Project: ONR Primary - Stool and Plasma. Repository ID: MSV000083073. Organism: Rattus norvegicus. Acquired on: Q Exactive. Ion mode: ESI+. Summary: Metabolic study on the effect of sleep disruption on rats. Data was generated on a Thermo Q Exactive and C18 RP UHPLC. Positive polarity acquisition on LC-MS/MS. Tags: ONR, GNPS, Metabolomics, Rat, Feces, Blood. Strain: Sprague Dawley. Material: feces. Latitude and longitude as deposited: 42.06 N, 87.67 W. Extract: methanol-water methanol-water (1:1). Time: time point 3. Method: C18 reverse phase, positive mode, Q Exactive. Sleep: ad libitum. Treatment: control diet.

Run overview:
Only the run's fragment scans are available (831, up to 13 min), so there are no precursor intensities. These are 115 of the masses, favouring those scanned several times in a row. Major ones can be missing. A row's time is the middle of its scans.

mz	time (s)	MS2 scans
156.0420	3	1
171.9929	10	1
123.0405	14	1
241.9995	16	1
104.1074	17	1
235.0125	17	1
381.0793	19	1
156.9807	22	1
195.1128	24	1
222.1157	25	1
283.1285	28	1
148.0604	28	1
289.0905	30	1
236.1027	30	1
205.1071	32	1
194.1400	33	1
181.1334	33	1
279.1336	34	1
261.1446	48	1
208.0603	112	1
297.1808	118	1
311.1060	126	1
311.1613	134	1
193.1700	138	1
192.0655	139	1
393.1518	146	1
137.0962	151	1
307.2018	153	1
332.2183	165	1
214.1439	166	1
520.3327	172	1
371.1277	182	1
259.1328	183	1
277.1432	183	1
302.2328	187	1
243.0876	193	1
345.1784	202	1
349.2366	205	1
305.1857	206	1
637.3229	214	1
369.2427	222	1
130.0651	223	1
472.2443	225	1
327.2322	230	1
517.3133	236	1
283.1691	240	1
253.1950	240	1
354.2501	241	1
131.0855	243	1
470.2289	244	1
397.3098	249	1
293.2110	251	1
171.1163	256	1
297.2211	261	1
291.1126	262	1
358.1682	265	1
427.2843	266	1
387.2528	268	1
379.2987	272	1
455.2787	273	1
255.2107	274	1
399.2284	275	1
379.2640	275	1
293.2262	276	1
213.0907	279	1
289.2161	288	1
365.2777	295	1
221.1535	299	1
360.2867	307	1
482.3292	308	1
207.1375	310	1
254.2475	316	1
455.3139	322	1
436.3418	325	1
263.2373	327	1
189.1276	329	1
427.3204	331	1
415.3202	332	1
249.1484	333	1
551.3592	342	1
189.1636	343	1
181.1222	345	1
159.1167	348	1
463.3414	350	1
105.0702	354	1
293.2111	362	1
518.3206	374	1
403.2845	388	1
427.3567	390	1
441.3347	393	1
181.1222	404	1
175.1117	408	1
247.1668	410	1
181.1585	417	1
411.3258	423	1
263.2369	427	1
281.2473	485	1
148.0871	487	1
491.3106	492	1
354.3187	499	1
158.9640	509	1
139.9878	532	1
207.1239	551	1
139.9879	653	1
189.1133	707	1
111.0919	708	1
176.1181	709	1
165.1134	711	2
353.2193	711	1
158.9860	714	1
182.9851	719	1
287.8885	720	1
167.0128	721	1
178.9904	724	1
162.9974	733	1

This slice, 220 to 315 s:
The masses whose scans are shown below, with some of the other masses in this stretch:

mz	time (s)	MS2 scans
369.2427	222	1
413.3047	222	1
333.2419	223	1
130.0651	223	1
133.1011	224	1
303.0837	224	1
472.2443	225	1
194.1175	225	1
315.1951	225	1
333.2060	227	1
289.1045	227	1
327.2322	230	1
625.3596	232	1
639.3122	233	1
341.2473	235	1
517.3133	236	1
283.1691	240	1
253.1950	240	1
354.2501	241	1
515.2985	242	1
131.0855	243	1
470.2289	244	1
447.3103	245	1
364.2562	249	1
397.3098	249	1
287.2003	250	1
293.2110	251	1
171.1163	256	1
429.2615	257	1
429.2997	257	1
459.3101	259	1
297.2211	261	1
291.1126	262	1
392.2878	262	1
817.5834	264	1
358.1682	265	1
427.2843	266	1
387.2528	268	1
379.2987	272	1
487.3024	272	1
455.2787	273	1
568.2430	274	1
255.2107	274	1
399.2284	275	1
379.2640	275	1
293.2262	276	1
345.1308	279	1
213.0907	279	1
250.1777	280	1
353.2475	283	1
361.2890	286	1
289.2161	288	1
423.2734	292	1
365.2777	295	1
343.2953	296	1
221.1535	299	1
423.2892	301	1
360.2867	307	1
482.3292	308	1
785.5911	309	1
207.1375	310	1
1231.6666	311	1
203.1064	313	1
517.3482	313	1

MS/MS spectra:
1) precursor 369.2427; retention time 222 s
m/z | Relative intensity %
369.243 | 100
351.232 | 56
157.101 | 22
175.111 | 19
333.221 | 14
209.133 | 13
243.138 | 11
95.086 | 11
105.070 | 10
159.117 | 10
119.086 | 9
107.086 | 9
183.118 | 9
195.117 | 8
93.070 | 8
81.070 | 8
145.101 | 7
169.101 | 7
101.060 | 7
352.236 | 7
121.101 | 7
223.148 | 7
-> Ion formula C24H33O3+; adduct and structure open. Likely class: Steroids and steroid derivatives.
Assigned peaks:
  81.070 C6H9+
  93.070 C7H9+
  95.086 C7H11+
  101.060 C5H9O2+
  105.070 C8H9+
  107.086 C8H11+
  119.086 C9H11+
  121.101 C9H13+
  145.101 C11H13+
  157.101 C12H13+
  159.117 C12H15+
  169.101 C13H13+
  175.111 C12H15O+
  183.118 C14H15+
  195.117 C15H15+
  209.133 C16H17+
  223.148 C17H19+
  243.138 C16H19O2+
  333.221 C24H29O+
  351.232 C24H31O2+
  369.243 precursor

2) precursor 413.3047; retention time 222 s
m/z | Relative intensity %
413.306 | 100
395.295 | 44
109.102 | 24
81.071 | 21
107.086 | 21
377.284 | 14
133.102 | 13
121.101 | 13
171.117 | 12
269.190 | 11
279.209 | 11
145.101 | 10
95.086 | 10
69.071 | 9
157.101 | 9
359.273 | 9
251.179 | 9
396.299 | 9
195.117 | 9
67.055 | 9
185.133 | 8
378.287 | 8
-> Ion formula C27H41O3+; adduct and structure open.
Assigned peaks:
  67.055 C5H7+
  69.071 C5H9+
  81.071 C6H9+
  95.086 C7H11+
  107.086 C8H11+
  109.102 C8H13+
  121.101 C9H13+
  133.102 C10H13+
  145.101 C11H13+
  157.101 C12H13+
  171.117 C13H15+
  185.133 C14H17+
  195.117 C15H15+
  251.179 C19H23+
  269.190 C19H25O+
  359.273 C27H35+
  377.284 C27H37O+
  395.295 C27H39O2+
  413.306 precursor

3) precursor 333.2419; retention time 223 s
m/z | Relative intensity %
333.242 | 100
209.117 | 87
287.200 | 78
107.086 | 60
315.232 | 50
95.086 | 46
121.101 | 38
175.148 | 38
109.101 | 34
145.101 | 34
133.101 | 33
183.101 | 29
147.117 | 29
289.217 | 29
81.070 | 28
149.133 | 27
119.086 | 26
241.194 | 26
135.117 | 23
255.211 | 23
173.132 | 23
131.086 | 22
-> Ion formula C21H33O3+; adduct and structure open.
Assigned peaks:
  81.070 C6H9+
  95.086 C7H11+
  107.086 C8H11+
  109.101 C8H13+
  119.086 C9H11+
  121.101 C9H13+
  131.086 C10H11+
  133.101 C10H13+
  135.117 C10H15+
  145.101 C11H13+
  147.117 C11H15+
  149.133 C11H17+
  173.132 C13H17+
  175.148 C13H19+
  183.101 C10H15O3+
  209.117 C12H17O3+
  255.211 C19H27+
  287.200 C19H27O2+
  289.217 C19H29O2+
  315.232 C21H31O2+
  333.242 precursor

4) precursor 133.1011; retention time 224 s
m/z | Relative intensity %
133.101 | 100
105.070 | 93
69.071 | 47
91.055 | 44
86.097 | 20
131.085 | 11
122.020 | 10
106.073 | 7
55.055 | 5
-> Mass differences fit C2H4 to 105.070, C3H6 to 91.055. Fragments with one fitting formula: 105.070 C8H9+, 91.055 C7H7+. No formula scored well. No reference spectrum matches.

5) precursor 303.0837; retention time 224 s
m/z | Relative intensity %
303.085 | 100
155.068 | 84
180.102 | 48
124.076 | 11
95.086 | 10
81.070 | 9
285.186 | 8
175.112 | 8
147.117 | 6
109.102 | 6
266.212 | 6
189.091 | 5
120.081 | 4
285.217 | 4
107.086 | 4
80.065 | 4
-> Best ion formula, uncertain: C14H16NaO6+.
Possible structures for C14H16O6 [M+Na]+ (probability):
  19% CC1(C)OCC(COC(=O)c2ccccc2C(=O)O)O1
  5% 2-(5-carboxypentoxycarbonyl)benzoic acid, O=C(O)CCCCCOC(=O)c1ccccc1C(=O)O
  76% not listed
Assigned peaks:
  81.070 C6H9+
  95.086 C7H11+
  107.086 C8H11+
  109.102 C8H13+
  147.117 C11H15+
  155.068 C6H12NaO3+
  175.112 C12H15O+
  189.091 C12H13O2+
  303.085 precursor

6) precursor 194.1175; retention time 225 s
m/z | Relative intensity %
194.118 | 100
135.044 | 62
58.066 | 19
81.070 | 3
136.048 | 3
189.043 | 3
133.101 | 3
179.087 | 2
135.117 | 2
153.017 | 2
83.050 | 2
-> Ion formula C11H16NO2+; adduct and structure open.
Assigned peaks:
  58.066 C3H8N+
  81.070 C6H9+
  133.101 C10H13+
  135.044 C8H7O2+
  194.118 precursor

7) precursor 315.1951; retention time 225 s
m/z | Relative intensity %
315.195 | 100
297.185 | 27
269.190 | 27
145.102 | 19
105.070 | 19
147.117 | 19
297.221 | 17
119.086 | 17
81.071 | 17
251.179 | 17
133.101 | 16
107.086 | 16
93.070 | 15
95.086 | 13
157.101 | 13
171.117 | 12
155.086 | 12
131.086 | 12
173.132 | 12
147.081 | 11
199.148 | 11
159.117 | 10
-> Ion formula C20H27O3+; adduct and structure open.
Assigned peaks:
  81.071 C6H9+
  93.070 C7H9+
  95.086 C7H11+
  105.070 C8H9+
  107.086 C8H11+
  119.086 C9H11+
  131.086 C10H11+
  133.101 C10H13+
  145.102 C11H13+
  147.081 C10H11O+
  147.117 C11H15+
  155.086 C12H11+
  157.101 C12H13+
  159.117 C12H15+
  171.117 C13H15+
  173.132 C13H17+
  199.148 C15H19+
  251.179 C19H23+
  269.190 C19H25O+
  297.185 C20H25O2+
  315.195 precursor

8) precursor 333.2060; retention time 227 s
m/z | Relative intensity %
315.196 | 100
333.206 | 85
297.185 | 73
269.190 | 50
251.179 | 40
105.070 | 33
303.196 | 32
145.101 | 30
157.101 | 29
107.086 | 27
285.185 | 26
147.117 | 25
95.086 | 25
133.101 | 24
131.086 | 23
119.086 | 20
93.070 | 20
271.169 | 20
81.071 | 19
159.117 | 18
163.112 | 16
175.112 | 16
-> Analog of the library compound (CC1C2=CC(=O)OC2(O)CC2C1C(O)CC1C(C)(CO)CCCC21C); mass difference -18.0106, -H2O. Ion formula C20H29O4+. The scaffold is a hypothesis.
Assigned peaks:
  93.070 C7H9+
  95.086 C7H11+
  105.070 C8H9+
  107.086 C8H11+
  119.086 C9H11+
  131.086 C10H11+
  133.101 C10H13+
  145.101 C11H13+
  147.117 C11H15+
  157.101 C12H13+
  159.117 C12H15+
  251.179 C19H23+
  269.190 C19H25O+
  285.185 C19H25O2+
  297.185 C20H25O2+
  303.196 C19H27O3+
  315.196 C20H27O3+
  333.206 precursor

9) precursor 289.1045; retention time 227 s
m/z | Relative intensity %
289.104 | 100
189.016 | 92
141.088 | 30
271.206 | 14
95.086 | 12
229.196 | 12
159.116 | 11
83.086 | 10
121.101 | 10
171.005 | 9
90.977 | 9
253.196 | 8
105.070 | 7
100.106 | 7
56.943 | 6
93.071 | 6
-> Best ion formula, uncertain: C14H18NaO5+.
Assigned peaks:
  83.086 C6H11+
  93.071 C7H9+
  95.086 C7H11+
  105.070 C8H9+
  121.101 C9H13+
  141.088 C6H14NaO2+
  189.016 C8H6NaO4+
  289.104 precursor

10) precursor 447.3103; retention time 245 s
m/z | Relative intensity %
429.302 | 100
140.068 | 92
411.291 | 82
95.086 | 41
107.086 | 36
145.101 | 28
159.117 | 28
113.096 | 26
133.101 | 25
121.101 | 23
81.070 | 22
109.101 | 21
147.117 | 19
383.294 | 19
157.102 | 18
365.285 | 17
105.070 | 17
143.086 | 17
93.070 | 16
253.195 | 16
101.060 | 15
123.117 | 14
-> Ion formula C27H43O5+; adduct and structure open.
Assigned peaks:
  81.070 C6H9+
  93.070 C7H9+
  95.086 C7H11+
  101.060 C5H9O2+
  105.070 C8H9+
  107.086 C8H11+
  109.101 C8H13+
  113.096 C7H13O+
  121.101 C9H13+
  123.117 C9H15+
  133.101 C10H13+
  143.086 C11H11+
  145.101 C11H13+
  147.117 C11H15+
  157.102 C12H13+
  159.117 C12H15+
  253.195 C19H25+
  365.285 C26H37O+
  383.294 C26H39O2+
  411.291 C27H39O3+
  429.302 C27H41O4+

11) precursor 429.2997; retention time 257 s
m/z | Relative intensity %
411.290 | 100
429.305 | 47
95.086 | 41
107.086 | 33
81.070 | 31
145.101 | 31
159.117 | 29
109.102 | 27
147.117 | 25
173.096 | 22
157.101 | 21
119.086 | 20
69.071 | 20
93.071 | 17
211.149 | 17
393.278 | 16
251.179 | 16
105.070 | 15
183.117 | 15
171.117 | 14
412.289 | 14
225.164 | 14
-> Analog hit: 9-acetyl-17-hydroxy-10,14-dimethyl-20-oxahexacyclo[11.9.0.0<2,10>.0<4,9>.0<14, 19>.0<19,21>]docosane | CC(=O)C12CCCCC1CC1C3CC4OC45CC(O)CCC5(C)C3CCC12C | [M+H]+ | delta +42.0106 | +C2H2O. Ion C27H41O4+, neutral C27H40O4. The link is tentative.
Assigned peaks:
  81.070 C6H9+
  93.071 C7H9+
  95.086 C7H11+
  105.070 C8H9+
  107.086 C8H11+
  109.102 C8H13+
  119.086 C9H11+
  145.101 C11H13+
  147.117 C11H15+
  157.101 C12H13+
  159.117 C12H15+
  171.117 C13H15+
  173.096 C12H13O+
  183.117 C14H15+
  211.149 C16H19+
  225.164 C17H21+
  411.290 C27H39O3+
  429.305 precursor

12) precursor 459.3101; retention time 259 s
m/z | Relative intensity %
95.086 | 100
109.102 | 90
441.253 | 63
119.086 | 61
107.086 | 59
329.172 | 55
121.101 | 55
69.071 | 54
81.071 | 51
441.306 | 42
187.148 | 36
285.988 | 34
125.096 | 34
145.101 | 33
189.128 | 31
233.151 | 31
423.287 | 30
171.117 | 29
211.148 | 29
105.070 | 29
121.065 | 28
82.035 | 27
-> Ion formula C28H43O5+; adduct and structure open.
Assigned peaks:
  69.071 C5H9+
  81.071 C6H9+
  95.086 C7H11+
  105.070 C8H9+
  107.086 C8H11+
  109.102 C8H13+
  119.086 C9H11+
  121.065 C8H9O+
  121.101 C9H13+
  125.096 C8H13O+
  145.101 C11H13+
  171.117 C13H15+
  187.148 C14H19+
  189.128 C13H17O+
  211.148 C16H19+

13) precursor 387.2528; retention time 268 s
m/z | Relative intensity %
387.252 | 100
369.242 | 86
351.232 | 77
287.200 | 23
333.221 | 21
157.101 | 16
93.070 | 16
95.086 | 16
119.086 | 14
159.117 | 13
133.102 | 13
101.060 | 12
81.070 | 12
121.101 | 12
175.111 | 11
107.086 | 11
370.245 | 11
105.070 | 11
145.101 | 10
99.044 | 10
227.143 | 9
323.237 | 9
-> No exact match. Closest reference: cholic acid, CC(CCC(=O)O)C1CCC2C3C(O)CC4CC(O)CCC4(C)C3CC(O)C12C ([M+H-H2O]+ 391.2843), shifted by -4.0313 (-H4). That gives C24H35O4+. The link is tentative.
Assigned peaks:
  81.070 C6H9+
  93.070 C7H9+
  95.086 C7H11+
  99.044 C5H7O2+
  101.060 C5H9O2+
  105.070 C8H9+
  107.086 C8H11+
  119.086 C9H11+
  121.101 C9H13+
  133.102 C10H13+
  145.101 C11H13+
  157.101 C12H13+
  159.117 C12H15+
  333.221 C24H29O+
  351.232 C24H31O2+
  369.242 C24H33O3+
  387.252 precursor

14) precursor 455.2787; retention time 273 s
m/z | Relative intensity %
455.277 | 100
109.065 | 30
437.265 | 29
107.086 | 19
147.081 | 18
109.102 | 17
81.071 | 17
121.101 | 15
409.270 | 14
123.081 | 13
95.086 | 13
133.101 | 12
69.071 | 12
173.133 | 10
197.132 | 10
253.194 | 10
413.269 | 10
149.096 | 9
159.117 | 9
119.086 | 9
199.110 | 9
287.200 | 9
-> Mass differences fit C2H2O to 413.269. Fragments with one fitting formula: 173.133 C13H17+, 159.117 C12H15+, 123.081 C8H11O+, 121.101 C9H13+, 119.086 C9H11+, 109.102 C8H13+, 109.065 C7H9O+, 107.086 C8H11+, 95.086 C7H11+, 81.071 C6H9+. No formula scored well. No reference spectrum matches.

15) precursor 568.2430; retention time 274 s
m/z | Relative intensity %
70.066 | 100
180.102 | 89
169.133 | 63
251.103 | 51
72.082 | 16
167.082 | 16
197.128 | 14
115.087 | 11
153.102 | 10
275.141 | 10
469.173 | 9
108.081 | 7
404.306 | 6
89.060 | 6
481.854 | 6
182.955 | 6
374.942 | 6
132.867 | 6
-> Fragments with one fitting formula: 169.133 C9H17N2O+, 167.082 C8H11N2O2+, 153.102 C8H13N2O+, 115.087 C5H11N2O+, 108.081 C7H10N+, 89.060 C4H9O2+. No formula scored well. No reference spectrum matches.

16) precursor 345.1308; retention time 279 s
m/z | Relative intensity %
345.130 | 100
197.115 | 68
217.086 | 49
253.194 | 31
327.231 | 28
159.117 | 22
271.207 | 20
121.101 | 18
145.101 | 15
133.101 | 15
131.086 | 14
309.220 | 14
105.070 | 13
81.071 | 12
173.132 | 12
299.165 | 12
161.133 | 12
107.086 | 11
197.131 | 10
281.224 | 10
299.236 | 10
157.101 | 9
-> Best ion formula, uncertain: C17H22NaO6+.
Assigned peaks:
  81.071 C6H9+
  105.070 C8H9+
  107.086 C8H11+
  121.101 C9H13+
  131.086 C10H11+
  133.101 C10H13+
  145.101 C11H13+
  157.101 C12H13+
  159.117 C12H15+
  161.133 C12H17+
  173.132 C13H17+
  197.115 C9H18NaO3+
  217.086 C13H13O3+
  345.130 precursor

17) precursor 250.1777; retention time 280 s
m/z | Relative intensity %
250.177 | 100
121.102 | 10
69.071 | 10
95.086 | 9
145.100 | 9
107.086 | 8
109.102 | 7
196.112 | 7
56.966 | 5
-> Ion formula C13H25NNaO2+; adduct and structure open. Another ion of the same compound would help confirm this.
Assigned peaks:
  69.071 C5H9+
  95.086 C7H11+
  107.086 C8H11+
  109.102 C8H13+
  121.102 C9H13+
  145.100 C11H13+
  250.177 precursor

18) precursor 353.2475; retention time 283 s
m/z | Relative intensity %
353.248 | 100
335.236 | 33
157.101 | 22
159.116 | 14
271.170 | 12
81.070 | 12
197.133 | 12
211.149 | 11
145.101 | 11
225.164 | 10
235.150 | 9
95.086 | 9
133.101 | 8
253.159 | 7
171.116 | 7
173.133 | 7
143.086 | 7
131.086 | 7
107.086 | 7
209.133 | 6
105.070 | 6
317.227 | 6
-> Ion formula C24H33O2+; adduct and structure open. Likely class: Steroids and steroid derivatives.
Assigned peaks:
  81.070 C6H9+
  95.086 C7H11+
  105.070 C8H9+
  107.086 C8H11+
  131.086 C10H11+
  133.101 C10H13+
  143.086 C11H11+
  145.101 C11H13+
  157.101 C12H13+
  159.116 C12H15+
  171.116 C13H15+
  173.133 C13H17+
  197.133 C15H17+
  209.133 C16H17+
  211.149 C16H19+
  225.164 C17H21+
  253.159 C18H21O+
  271.170 C18H23O2+
  317.227 C24H29+
  353.248 precursor

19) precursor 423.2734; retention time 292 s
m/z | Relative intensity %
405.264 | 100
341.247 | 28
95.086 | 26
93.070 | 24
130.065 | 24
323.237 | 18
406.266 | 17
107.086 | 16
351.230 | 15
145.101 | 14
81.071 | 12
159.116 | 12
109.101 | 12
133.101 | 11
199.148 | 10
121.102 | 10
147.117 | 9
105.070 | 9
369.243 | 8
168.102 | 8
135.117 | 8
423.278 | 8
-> Likely formula C24H38O6 ([M+H]+, ion C24H39O6+).
Assigned peaks:
  81.071 C6H9+
  93.070 C7H9+
  95.086 C7H11+
  105.070 C8H9+
  107.086 C8H11+
  109.101 C8H13+
  121.102 C9H13+
  133.101 C10H13+
  135.117 C10H15+
  145.101 C11H13+
  147.117 C11H15+
  159.116 C12H15+
  199.148 C15H19+
  323.237 C23H31O+
  341.247 C23H33O2+
  369.243 C24H33O3+
  405.264 C24H37O5+
  423.278 precursor

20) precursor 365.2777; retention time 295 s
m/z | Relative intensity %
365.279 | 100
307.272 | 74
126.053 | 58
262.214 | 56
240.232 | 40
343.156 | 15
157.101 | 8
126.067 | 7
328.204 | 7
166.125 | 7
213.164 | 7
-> Lauramidopropyl betaine, CCCCCCCCCCCC(=O)NCCC[N+](C)(C)CC(=O)[O-] or a close isomer (C19H38N2O3, [M+Na]+). Likely class: Carboxylic acids and derivatives.
Assigned peaks:
  126.053 C4H9NNaO2+
  157.101 C12H13+
  213.164 C16H21+
  240.232 C15H30NO+
  262.214 C15H29NNaO+
  307.272 C17H36N2NaO+
  365.279 precursor

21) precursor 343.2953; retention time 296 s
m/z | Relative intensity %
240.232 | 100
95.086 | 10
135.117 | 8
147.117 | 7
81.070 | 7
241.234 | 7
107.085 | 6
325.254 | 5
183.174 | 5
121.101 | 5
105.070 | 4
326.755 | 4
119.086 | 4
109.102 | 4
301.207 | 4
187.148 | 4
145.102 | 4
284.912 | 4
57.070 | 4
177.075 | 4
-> Elutes with scan 20, and the two masses fit one molecule, C19H38N2O3, as [M+Na]+ there and [M+H]+ here. The ion is then C19H39N2O3+.
Assigned peaks:
  81.070 C6H9+
  95.086 C7H11+
  105.070 C8H9+
  107.085 C8H11+
  109.102 C8H13+
  119.086 C9H11+
  121.101 C9H13+
  135.117 C10H15+
  147.117 C11H15+
  183.174 C12H23O+
  187.148 C14H19+
  240.232 C15H30NO+

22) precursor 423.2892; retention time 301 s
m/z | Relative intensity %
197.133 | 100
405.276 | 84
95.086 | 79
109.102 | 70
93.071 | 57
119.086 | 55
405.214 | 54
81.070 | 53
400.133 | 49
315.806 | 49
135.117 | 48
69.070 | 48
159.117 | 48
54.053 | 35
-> Ion formula C28H39O3+; adduct and structure open.
Assigned peaks:
  69.070 C5H9+
  81.070 C6H9+
  93.071 C7H9+
  95.086 C7H11+
  109.102 C8H13+
  119.086 C9H11+
  135.117 C10H15+
  159.117 C12H15+
  197.133 C15H17+

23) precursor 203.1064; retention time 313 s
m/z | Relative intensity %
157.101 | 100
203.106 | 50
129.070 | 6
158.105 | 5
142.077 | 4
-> Ion formula C13H15O2+; adduct and structure open.
Assigned peaks:
  129.070 C10H9+
  157.101 C12H13+
  203.106 precursor

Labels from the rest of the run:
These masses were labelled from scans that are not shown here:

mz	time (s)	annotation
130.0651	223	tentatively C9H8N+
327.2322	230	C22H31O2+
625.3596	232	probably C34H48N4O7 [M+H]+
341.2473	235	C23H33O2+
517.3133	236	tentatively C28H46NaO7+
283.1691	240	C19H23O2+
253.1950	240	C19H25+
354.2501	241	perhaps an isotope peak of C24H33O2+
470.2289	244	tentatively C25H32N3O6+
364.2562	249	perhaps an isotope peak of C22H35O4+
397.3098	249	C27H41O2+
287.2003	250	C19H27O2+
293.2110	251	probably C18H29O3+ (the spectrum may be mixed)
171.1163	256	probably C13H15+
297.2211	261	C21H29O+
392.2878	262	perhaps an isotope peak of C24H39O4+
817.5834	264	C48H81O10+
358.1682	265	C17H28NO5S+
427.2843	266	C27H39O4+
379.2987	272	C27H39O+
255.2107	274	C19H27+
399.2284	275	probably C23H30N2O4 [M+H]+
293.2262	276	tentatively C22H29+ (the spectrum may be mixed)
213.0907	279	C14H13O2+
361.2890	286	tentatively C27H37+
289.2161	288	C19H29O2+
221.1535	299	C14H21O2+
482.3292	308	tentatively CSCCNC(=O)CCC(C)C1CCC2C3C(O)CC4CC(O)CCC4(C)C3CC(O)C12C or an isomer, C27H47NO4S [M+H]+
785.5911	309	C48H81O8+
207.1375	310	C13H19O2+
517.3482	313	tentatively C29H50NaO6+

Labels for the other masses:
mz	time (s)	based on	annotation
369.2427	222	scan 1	C24H33O3+
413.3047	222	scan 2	C27H41O3+
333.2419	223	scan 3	C21H33O3+
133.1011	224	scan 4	no label
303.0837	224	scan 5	tentatively C14H16NaO6+
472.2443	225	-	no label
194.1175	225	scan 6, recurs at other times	C11H16NO2+ (perhaps background, or a peak's tail)
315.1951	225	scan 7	C20H27O3+
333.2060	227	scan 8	C20H29O4+
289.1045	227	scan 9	tentatively C14H18NaO5+
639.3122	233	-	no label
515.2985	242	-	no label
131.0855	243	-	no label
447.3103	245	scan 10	C27H43O5+
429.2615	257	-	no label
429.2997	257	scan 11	probably C27H40O4 [M+H]+
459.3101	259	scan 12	C28H43O5+
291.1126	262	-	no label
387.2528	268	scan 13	C24H35O4+
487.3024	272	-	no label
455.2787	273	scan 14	no label
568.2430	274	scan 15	no label
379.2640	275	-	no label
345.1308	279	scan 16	tentatively C17H22NaO6+
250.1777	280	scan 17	probably C13H25NNaO2+
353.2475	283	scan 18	C24H33O2+
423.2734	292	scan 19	probably C24H38O6 [M+H]+
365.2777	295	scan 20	Lauramidopropyl betaine or an isomer, C19H38N2O3 [M+Na]+, usually a lab contaminant
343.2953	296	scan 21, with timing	probably [M+H]+ of the molecule that gives 365.2777 (Lauramidopropyl betaine or an isomer), usually a lab contaminant
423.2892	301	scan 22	C28H39O3+
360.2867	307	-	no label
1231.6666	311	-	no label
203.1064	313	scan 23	C13H15O2+

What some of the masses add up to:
- At 295 s, 2 masses probably come from one molecule, Lauramidopropyl betaine or an isomer (C19H38N2O3), usually a lab contaminant: 365.2777 [M+Na]+ and 343.2953 [M+H]+.